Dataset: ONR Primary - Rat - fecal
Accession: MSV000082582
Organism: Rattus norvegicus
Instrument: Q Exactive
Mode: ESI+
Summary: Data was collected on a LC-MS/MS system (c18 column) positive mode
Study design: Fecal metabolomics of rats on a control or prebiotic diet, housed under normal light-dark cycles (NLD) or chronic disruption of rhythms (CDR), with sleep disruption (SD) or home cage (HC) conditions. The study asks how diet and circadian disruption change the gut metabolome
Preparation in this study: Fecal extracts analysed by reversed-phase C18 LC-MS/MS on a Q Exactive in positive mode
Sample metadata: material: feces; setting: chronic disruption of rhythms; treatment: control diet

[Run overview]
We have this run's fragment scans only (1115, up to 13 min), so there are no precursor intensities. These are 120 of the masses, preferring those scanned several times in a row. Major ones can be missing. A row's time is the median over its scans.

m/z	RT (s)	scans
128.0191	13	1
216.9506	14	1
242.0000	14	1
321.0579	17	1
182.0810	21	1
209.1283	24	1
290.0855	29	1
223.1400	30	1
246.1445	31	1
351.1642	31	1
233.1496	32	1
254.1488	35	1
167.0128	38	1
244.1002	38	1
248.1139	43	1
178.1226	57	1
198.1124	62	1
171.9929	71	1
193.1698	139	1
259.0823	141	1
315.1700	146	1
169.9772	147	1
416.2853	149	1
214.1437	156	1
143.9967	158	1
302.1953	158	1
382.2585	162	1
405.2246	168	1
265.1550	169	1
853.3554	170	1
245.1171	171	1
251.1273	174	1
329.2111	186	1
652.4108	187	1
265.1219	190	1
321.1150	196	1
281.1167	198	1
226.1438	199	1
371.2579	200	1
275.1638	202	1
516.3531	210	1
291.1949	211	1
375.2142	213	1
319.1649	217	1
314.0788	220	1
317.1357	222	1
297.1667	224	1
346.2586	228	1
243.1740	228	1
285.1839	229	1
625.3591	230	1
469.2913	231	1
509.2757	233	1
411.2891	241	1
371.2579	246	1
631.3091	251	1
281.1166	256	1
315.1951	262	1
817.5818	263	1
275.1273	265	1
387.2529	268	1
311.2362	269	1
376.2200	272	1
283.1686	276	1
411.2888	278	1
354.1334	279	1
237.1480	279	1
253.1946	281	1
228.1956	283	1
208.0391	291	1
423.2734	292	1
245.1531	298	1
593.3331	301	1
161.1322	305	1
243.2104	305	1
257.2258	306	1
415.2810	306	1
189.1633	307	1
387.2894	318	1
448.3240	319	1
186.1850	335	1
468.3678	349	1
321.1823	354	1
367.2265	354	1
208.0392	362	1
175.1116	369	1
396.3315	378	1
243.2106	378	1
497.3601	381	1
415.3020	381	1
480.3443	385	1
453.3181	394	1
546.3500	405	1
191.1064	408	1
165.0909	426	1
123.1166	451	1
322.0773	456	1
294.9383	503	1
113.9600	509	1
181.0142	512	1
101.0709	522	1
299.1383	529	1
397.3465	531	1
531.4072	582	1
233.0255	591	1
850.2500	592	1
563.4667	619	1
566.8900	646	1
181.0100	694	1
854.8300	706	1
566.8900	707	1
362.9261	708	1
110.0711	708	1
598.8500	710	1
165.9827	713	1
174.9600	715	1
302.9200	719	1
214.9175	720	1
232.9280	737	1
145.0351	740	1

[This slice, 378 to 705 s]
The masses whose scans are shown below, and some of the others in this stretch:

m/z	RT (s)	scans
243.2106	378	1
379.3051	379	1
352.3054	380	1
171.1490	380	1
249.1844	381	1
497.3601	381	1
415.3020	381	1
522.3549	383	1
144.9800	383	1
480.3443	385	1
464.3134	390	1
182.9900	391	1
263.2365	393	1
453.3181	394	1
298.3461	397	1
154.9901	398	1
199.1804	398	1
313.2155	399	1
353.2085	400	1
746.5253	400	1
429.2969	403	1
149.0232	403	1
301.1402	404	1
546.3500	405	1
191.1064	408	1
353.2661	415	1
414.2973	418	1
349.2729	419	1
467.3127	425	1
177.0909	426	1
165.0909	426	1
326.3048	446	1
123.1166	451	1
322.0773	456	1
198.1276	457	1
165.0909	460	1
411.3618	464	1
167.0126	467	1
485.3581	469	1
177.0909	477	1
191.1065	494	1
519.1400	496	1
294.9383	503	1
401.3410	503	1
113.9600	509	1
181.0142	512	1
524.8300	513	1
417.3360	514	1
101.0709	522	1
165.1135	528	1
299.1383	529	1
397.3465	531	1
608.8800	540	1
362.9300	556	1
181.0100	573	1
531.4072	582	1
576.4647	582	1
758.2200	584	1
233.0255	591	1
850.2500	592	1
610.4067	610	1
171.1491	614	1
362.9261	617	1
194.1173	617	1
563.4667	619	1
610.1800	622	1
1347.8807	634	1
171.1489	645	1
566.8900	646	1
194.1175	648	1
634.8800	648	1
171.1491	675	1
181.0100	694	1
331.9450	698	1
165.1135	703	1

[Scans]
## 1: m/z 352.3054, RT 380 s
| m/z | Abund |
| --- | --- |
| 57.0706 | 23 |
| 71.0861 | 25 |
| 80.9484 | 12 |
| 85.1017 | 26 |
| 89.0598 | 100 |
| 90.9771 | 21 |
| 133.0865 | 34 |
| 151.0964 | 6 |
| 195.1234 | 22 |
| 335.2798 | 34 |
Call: Tentatively 2-[2-[2-(2-decoxyethoxy)ethoxy]ethoxy]ethanol, CCCCCCCCCCOCCOCCOCCOCCO or a related isomer (C18H38O5, [M+NH4]+). Likely class: Organooxygen compounds.
Assigned peaks: 335.2798: C18H39O5+ loss of NH3; 195.1234: C8H19O5+; 151.0964: C6H15O4+; 85.1017: C6H13+; 71.0861: C5H11+; 57.0706: C4H9+

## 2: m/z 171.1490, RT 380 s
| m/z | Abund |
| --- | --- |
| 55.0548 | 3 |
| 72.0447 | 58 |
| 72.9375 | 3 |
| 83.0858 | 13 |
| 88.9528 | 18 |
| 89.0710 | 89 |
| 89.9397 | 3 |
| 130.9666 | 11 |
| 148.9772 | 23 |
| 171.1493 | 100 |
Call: Tentatively 3-Cyclohexyl-1,1-dimethylurea, CN(C)C(=O)NC1CCCCC1 (C9H18N2O, [M+H]+).
Possible structures for C9H18N2O [M+H]+ (probability): 3-Cyclohexyl-1,1-dimethylurea, CN(C)C(=O)NC1CCCCC1 (0.58); something else (0.42)
Assigned peaks: 171.1493: C9H19N2O+ precursor; 89.0710: C3H9N2O+ loss of C6H10; 83.0858: C6H11+ loss of C3H8N2O; 72.0447: C3H6NO+ loss of C6H13N

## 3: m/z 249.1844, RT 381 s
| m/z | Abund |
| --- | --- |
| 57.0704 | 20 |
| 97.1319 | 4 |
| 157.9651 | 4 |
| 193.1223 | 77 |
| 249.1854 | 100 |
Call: Ion C16H25O2+, likely [M+H]+ of C16H24O2; structure open.
Possible structures for C16H24O2 [M+H]+ (probability): 3',5'-Bis(tert-butyl)-4'-hydroxyacetophenone, CC(=O)c1cc(C(C)(C)C)c(O)c(C(C)(C)C)c1 (0.49); 4-tert-butyl-3-methoxy-2-(3-methylbut-2-enyl)phenol, COc1c(C(C)(C)C)ccc(O)c1CC=C(C)C (0.17); 4-tert-butyl-2,2,6,7-tetramethyl-3H-1-benzofuran-5-ol, Cc1c(C)c2c(c(C(C)(C)C)c1O)CC(C)(C)O2 (0.04); something else (0.30)
Assigned peaks: 249.1854: C16H25O2+ precursor; 193.1223: C12H17O2+ loss of C4H8; 57.0704: C4H9+

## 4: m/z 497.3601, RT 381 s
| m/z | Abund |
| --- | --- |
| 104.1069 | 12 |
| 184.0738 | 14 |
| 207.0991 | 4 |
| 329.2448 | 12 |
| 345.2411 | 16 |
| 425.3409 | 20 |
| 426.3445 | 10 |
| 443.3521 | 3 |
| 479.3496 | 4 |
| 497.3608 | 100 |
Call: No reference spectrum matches. No confident formula. Losses from the precursor: H2O to 479.3496. Small ions: 104.1069 C5H14NO+.

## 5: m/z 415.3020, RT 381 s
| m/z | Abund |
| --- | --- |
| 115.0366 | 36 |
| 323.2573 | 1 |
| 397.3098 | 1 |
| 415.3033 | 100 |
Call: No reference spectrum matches. No confident formula.

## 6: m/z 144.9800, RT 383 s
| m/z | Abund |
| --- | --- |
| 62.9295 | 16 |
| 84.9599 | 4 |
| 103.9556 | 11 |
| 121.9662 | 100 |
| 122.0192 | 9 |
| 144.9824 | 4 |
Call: Likely inorganic or metal-containing ion.

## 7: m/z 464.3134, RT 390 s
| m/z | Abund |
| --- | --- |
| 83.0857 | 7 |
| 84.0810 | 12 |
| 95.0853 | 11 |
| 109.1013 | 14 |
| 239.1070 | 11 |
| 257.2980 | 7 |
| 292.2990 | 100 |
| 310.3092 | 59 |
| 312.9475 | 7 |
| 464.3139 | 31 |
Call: Likely the lipid LPE O-18:2 (C23H46NO6P, [M+H]+).
Assigned peaks: 464.3139: C23H47NO6P+ precursor; 292.2990: C20H38N+; 109.1013: C8H13+; 95.0853: C7H11+; 84.0810: C5H10N+; 83.0857: C6H11+

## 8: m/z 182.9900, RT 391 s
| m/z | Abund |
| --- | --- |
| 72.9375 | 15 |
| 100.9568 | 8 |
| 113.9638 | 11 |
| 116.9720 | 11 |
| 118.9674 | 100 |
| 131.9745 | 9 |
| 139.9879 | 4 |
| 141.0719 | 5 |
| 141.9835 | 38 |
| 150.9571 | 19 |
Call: Likely inorganic or metal-containing ion.

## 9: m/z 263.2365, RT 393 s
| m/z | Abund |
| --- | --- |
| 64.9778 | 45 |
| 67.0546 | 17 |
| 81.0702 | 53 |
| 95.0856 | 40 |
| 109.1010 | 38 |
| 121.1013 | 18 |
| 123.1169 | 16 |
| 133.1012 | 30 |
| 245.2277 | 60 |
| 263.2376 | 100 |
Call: Ion formula C18H31O+; adduct and structure open. Likely class: Fatty Acyls.
Assigned peaks: 263.2376: C18H31O+ precursor; 133.1012: C10H13+; 123.1169: C9H15+; 121.1013: C9H13+; 109.1010: C8H13+; 95.0856: C7H11+; 81.0702: C6H9+; 67.0546: C5H7+

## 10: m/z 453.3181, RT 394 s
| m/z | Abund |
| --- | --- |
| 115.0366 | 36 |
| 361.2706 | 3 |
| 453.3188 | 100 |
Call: Ion formula probably C24H46NaO6+.
Possible structures for C24H46O6 [M+Na]+ (probability): Sorbitan stearate, CCCCCCCCCCCCCCCCCC(=O)OCC(O)C1OCC(O)C1O (0.34); something else (0.66)
Assigned peaks: 453.3188: C24H46NaO6+ precursor; 361.2706: C21H38NaO3+ loss of C3H8O3; 115.0366: C3H8NaO3+

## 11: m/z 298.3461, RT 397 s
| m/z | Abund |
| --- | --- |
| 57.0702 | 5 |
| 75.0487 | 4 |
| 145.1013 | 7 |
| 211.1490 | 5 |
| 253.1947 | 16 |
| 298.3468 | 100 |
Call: Ion formula probably C20H44N+.

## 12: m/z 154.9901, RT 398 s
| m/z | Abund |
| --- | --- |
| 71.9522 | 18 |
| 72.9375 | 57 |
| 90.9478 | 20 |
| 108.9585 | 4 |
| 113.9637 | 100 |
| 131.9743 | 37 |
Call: Likely inorganic or metal-containing ion.

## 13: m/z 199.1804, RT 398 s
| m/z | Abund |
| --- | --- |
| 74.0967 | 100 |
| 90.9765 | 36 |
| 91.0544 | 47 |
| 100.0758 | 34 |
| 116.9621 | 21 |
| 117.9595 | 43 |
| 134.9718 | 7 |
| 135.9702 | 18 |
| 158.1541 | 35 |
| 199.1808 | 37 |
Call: Ion formula C11H23N2O+; adduct and structure open. Likely class: Organic carbonic acids and derivatives.
Assigned peaks: 199.1808: C11H23N2O+ precursor; 158.1541: C9H20NO+ loss of C2H3N; 100.0758: C5H10NO+ loss of C6H13N; 91.0544: C7H7+; 74.0967: C4H12N+

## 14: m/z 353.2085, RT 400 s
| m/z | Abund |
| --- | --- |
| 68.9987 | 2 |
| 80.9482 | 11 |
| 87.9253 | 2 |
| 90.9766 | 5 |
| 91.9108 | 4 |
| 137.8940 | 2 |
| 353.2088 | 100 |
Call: Ion formula C21H30NaO3+; adduct and structure open. This ion alone may not settle the call.

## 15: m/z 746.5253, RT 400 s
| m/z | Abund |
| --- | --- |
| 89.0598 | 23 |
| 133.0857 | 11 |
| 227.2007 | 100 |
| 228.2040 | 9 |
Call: [M+NH4]+ of C36H72O14; probably CCCCCCCCCCCC(=O)OCCOCCOCCOCCOCCOCCOCCOCCOCCOCCOCCOCCO or a near isomer. Likely class: Fatty Acyls.
Assigned peaks: 227.2007: C14H27O2+; 133.0857: C6H13O3+; 89.0598: C4H9O2+

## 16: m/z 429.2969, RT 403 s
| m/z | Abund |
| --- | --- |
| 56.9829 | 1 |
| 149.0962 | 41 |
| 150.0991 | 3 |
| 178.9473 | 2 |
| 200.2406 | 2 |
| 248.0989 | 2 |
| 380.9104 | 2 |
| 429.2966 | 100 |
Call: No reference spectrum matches. No confident formula. Small ions: 149.0962 C10H13O+.

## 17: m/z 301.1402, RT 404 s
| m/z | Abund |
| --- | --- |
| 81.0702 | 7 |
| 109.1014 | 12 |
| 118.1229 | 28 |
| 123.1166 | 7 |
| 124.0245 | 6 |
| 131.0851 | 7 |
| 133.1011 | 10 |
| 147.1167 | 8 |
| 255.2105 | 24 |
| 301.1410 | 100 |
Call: Ion formula probably C16H22NaO4+. This scan alone may not settle the call.

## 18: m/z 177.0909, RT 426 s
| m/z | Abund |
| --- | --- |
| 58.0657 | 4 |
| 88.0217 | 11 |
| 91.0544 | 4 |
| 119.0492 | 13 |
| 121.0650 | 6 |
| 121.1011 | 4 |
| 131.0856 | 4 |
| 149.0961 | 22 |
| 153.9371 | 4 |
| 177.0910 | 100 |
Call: Ion formula C11H13O2+; adduct and structure open.
Assigned peaks: 177.0910: C11H13O2+ precursor; 149.0961: C10H13O+ loss of CO; 131.0856: C10H11+ loss of CH2O2; 121.1011: C9H13+ loss of C2O2; 121.0650: C8H9O+ loss of C3H4O; 119.0492: C8H7O+ loss of C3H6O; 91.0544: C7H7+ loss of C4H6O2

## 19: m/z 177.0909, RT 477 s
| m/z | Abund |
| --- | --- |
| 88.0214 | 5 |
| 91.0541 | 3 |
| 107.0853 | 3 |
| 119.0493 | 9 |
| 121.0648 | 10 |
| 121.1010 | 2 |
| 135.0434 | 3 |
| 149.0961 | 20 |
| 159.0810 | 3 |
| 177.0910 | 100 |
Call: Ion formula C11H13O2+; adduct and structure open.
Assigned peaks: 177.0910: C11H13O2+ precursor; 159.0810: C11H11O+ loss of H2O; 149.0961: C10H13O+ loss of CO; 135.0434: C8H7O2+ loss of C3H6; 121.1010: C9H13+ loss of C2O2; 121.0648: C8H9O+ loss of C3H4O; 119.0493: C8H7O+ loss of C3H6O; 107.0853: C8H11+ loss of C3H2O2; 91.0541: C7H7+ loss of C4H6O2

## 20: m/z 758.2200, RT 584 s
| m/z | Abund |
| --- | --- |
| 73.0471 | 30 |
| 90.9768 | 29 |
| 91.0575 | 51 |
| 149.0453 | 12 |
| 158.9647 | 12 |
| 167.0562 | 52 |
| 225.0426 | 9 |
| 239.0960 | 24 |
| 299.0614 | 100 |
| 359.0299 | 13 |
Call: Likely siloxane background ion.

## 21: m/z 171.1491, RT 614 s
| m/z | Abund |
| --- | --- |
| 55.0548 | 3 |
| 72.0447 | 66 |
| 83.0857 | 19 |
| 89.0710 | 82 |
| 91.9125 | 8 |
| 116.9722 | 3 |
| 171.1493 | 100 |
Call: Ion C9H19N2O+, likely [M+H]+ of C9H18N2O; structure open.
Possible structures for C9H18N2O [M+H]+ (probability): 3-Cyclohexyl-1,1-dimethylurea, CN(C)C(=O)NC1CCCCC1 (0.28); something else (0.72)
Assigned peaks: 171.1493: C9H19N2O+ precursor; 89.0710: C3H9N2O+ loss of C6H10; 83.0857: C6H11+ loss of C3H8N2O; 72.0447: C3H6NO+ loss of C6H13N

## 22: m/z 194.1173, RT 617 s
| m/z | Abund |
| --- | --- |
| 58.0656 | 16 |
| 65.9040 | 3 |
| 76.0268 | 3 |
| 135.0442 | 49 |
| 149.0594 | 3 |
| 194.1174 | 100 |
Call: Ion C11H16NO2+, likely [M+H]+ of C11H15NO2; structure open.
Possible structures for C11H15NO2 [M+H]+ (probability): 1,3-Benzodioxolylbutanamine, CCC(N)Cc1ccc2c(c1)OCO2 (0.09); CNC(C)Cc1cccc(C(=O)O)c1 (in silico) (0.06); 3-[[ethyl(methyl)amino]methyl]benzoic acid, CCN(C)Cc1cccc(C(=O)O)c1 (0.04); something else (0.81)
Assigned peaks: 194.1174: C11H16NO2+ precursor; 149.0594: C9H9O2+ loss of C2H7N; 135.0442: C8H7O2+ loss of C3H9N; 58.0656: C3H8N+

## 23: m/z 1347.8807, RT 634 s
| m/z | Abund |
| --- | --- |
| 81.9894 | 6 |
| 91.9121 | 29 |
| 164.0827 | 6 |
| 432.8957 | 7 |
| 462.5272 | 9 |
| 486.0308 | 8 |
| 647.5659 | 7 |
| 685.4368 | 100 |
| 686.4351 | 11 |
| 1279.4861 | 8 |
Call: Ion formula C84H126NaO8P2+; adduct and structure open. This ion alone may not settle the call. Much of the strong signal is not assigned to this ion.

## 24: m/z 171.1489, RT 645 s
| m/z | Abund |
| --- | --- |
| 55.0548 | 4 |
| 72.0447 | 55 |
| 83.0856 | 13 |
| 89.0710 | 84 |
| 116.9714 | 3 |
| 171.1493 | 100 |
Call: Ion C9H19N2O+, likely [M+H]+ of C9H18N2O; structure open.
Possible structures for C9H18N2O [M+H]+ (probability): 3-Cyclohexyl-1,1-dimethylurea, CN(C)C(=O)NC1CCCCC1 (0.28); something else (0.72)
Assigned peaks: 171.1493: C9H19N2O+ precursor; 89.0710: C3H9N2O+ loss of C6H10; 83.0856: C6H11+ loss of C3H8N2O; 72.0447: C3H6NO+ loss of C6H13N; 55.0548: C4H7+

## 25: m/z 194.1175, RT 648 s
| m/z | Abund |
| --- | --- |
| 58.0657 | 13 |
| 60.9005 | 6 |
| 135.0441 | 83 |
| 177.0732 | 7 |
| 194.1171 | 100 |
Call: Ion C11H16NO2+, likely [M+H]+ of C11H15NO2; structure open.
Possible structures for C11H15NO2 [M+H]+ (probability): 1,3-Benzodioxolylbutanamine, CCC(N)Cc1ccc2c(c1)OCO2 (0.24); CNC(C)Cc1cccc(C(=O)O)c1 (in silico) (0.03); something else (0.73)
Assigned peaks: 194.1171: C11H16NO2+ precursor; 135.0441: C8H7O2+ loss of C3H9N; 58.0657: C3H8N+

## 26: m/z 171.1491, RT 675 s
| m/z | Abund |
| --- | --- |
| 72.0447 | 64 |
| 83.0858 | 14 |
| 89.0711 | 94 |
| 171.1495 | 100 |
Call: Ion C9H19N2O+, likely [M+H]+ of C9H18N2O; structure open.
Possible structures for C9H18N2O [M+H]+ (probability): 3-Cyclohexyl-1,1-dimethylurea, CN(C)C(=O)NC1CCCCC1 (0.28); something else (0.72)
Assigned peaks: 171.1495: C9H19N2O+ precursor; 89.0711: C3H9N2O+ loss of C6H10; 83.0858: C6H11+ loss of C3H8N2O; 72.0447: C3H6NO+ loss of C6H13N

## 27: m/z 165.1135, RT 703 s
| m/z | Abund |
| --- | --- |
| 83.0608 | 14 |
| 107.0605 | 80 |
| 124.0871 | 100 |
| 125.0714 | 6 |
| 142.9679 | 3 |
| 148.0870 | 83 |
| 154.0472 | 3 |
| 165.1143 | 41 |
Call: Ion formula C8H13N4+; adduct and structure open.
Assigned peaks: 165.1143: C8H13N4+ precursor; 148.0870: C8H10N3+ loss of NH3; 124.0871: C6H10N3+ loss of C2H3N; 107.0605: C6H7N2+ loss of C2H6N2; 83.0608: C4H7N2+ loss of C4H6N2

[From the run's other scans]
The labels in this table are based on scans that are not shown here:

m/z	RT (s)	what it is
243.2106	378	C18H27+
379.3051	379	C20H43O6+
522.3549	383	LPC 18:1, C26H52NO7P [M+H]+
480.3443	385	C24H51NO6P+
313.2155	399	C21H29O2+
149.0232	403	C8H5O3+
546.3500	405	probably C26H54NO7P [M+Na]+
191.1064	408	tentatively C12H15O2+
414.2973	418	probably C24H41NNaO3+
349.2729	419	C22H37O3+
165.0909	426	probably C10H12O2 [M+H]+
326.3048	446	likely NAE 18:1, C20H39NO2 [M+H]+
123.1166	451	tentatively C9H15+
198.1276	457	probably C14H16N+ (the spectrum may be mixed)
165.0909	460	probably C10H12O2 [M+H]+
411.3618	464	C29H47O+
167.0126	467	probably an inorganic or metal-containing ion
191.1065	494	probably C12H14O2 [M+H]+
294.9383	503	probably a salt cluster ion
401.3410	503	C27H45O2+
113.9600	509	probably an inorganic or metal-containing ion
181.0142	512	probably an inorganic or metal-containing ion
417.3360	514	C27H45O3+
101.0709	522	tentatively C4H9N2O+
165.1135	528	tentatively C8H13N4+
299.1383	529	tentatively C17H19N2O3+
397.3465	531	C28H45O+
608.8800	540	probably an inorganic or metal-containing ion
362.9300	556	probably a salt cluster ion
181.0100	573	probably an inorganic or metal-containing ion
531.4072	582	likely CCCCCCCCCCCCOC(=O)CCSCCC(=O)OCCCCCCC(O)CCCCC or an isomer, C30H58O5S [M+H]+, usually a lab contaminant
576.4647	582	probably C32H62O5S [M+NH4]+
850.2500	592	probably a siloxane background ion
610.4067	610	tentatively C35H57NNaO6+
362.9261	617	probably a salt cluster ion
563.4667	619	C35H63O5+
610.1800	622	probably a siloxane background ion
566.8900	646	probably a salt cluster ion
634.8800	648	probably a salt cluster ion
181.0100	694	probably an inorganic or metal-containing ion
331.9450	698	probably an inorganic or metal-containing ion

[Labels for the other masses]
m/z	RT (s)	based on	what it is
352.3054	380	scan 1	tentatively 2-[2-[2-(2-decoxyethoxy)ethoxy]ethoxy]ethanol or an isomer, C18H38O5 [M+NH4]+, usually a lab contaminant
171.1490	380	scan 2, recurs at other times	tentatively 3-Cyclohexyl-1,1-dimethylurea, C9H18N2O [M+H]+ (perhaps background, or a peak's tail)
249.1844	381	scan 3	probably C16H24O2 [M+H]+
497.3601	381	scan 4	no label
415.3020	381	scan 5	no label
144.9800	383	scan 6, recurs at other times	probably an inorganic or metal-containing ion (perhaps background, or a peak's tail)
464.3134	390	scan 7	likely LPE O-18:2, C23H46NO6P [M+H]+
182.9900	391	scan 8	probably an inorganic or metal-containing ion
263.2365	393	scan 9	C18H31O+
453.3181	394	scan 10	tentatively C24H46NaO6+
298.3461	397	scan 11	tentatively C20H44N+
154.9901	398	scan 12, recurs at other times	probably an inorganic or metal-containing ion (perhaps background, or a peak's tail)
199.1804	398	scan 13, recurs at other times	C11H23N2O+ (perhaps background, or a peak's tail)
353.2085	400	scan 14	probably C21H30NaO3+
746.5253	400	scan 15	likely CCCCCCCCCCCC(=O)OCCOCCOCCOCCOCCOCCOCCOCCOCCOCCOCCOCCO or an isomer, C36H72O14 [M+NH4]+, usually a lab contaminant
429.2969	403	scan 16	no label
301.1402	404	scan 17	tentatively C16H22NaO4+
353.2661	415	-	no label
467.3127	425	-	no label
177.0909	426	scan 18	C11H13O2+
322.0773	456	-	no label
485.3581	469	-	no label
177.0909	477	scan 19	C11H13O2+
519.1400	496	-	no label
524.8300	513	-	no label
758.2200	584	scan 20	probably a siloxane background ion
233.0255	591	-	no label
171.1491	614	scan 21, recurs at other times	probably C9H18N2O [M+H]+ (perhaps background, or a peak's tail)
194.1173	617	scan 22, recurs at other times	probably C11H15NO2 [M+H]+ (perhaps background, or a peak's tail)
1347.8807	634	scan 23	probably C84H126NaO8P2+ (the spectrum may be mixed)
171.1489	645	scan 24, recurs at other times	probably C9H18N2O [M+H]+ (perhaps background, or a peak's tail)
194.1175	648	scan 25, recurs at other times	probably C11H15NO2 [M+H]+ (perhaps background, or a peak's tail)
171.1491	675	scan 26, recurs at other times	probably C9H18N2O [M+H]+ (perhaps background, or a peak's tail)
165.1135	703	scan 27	C8H13N4+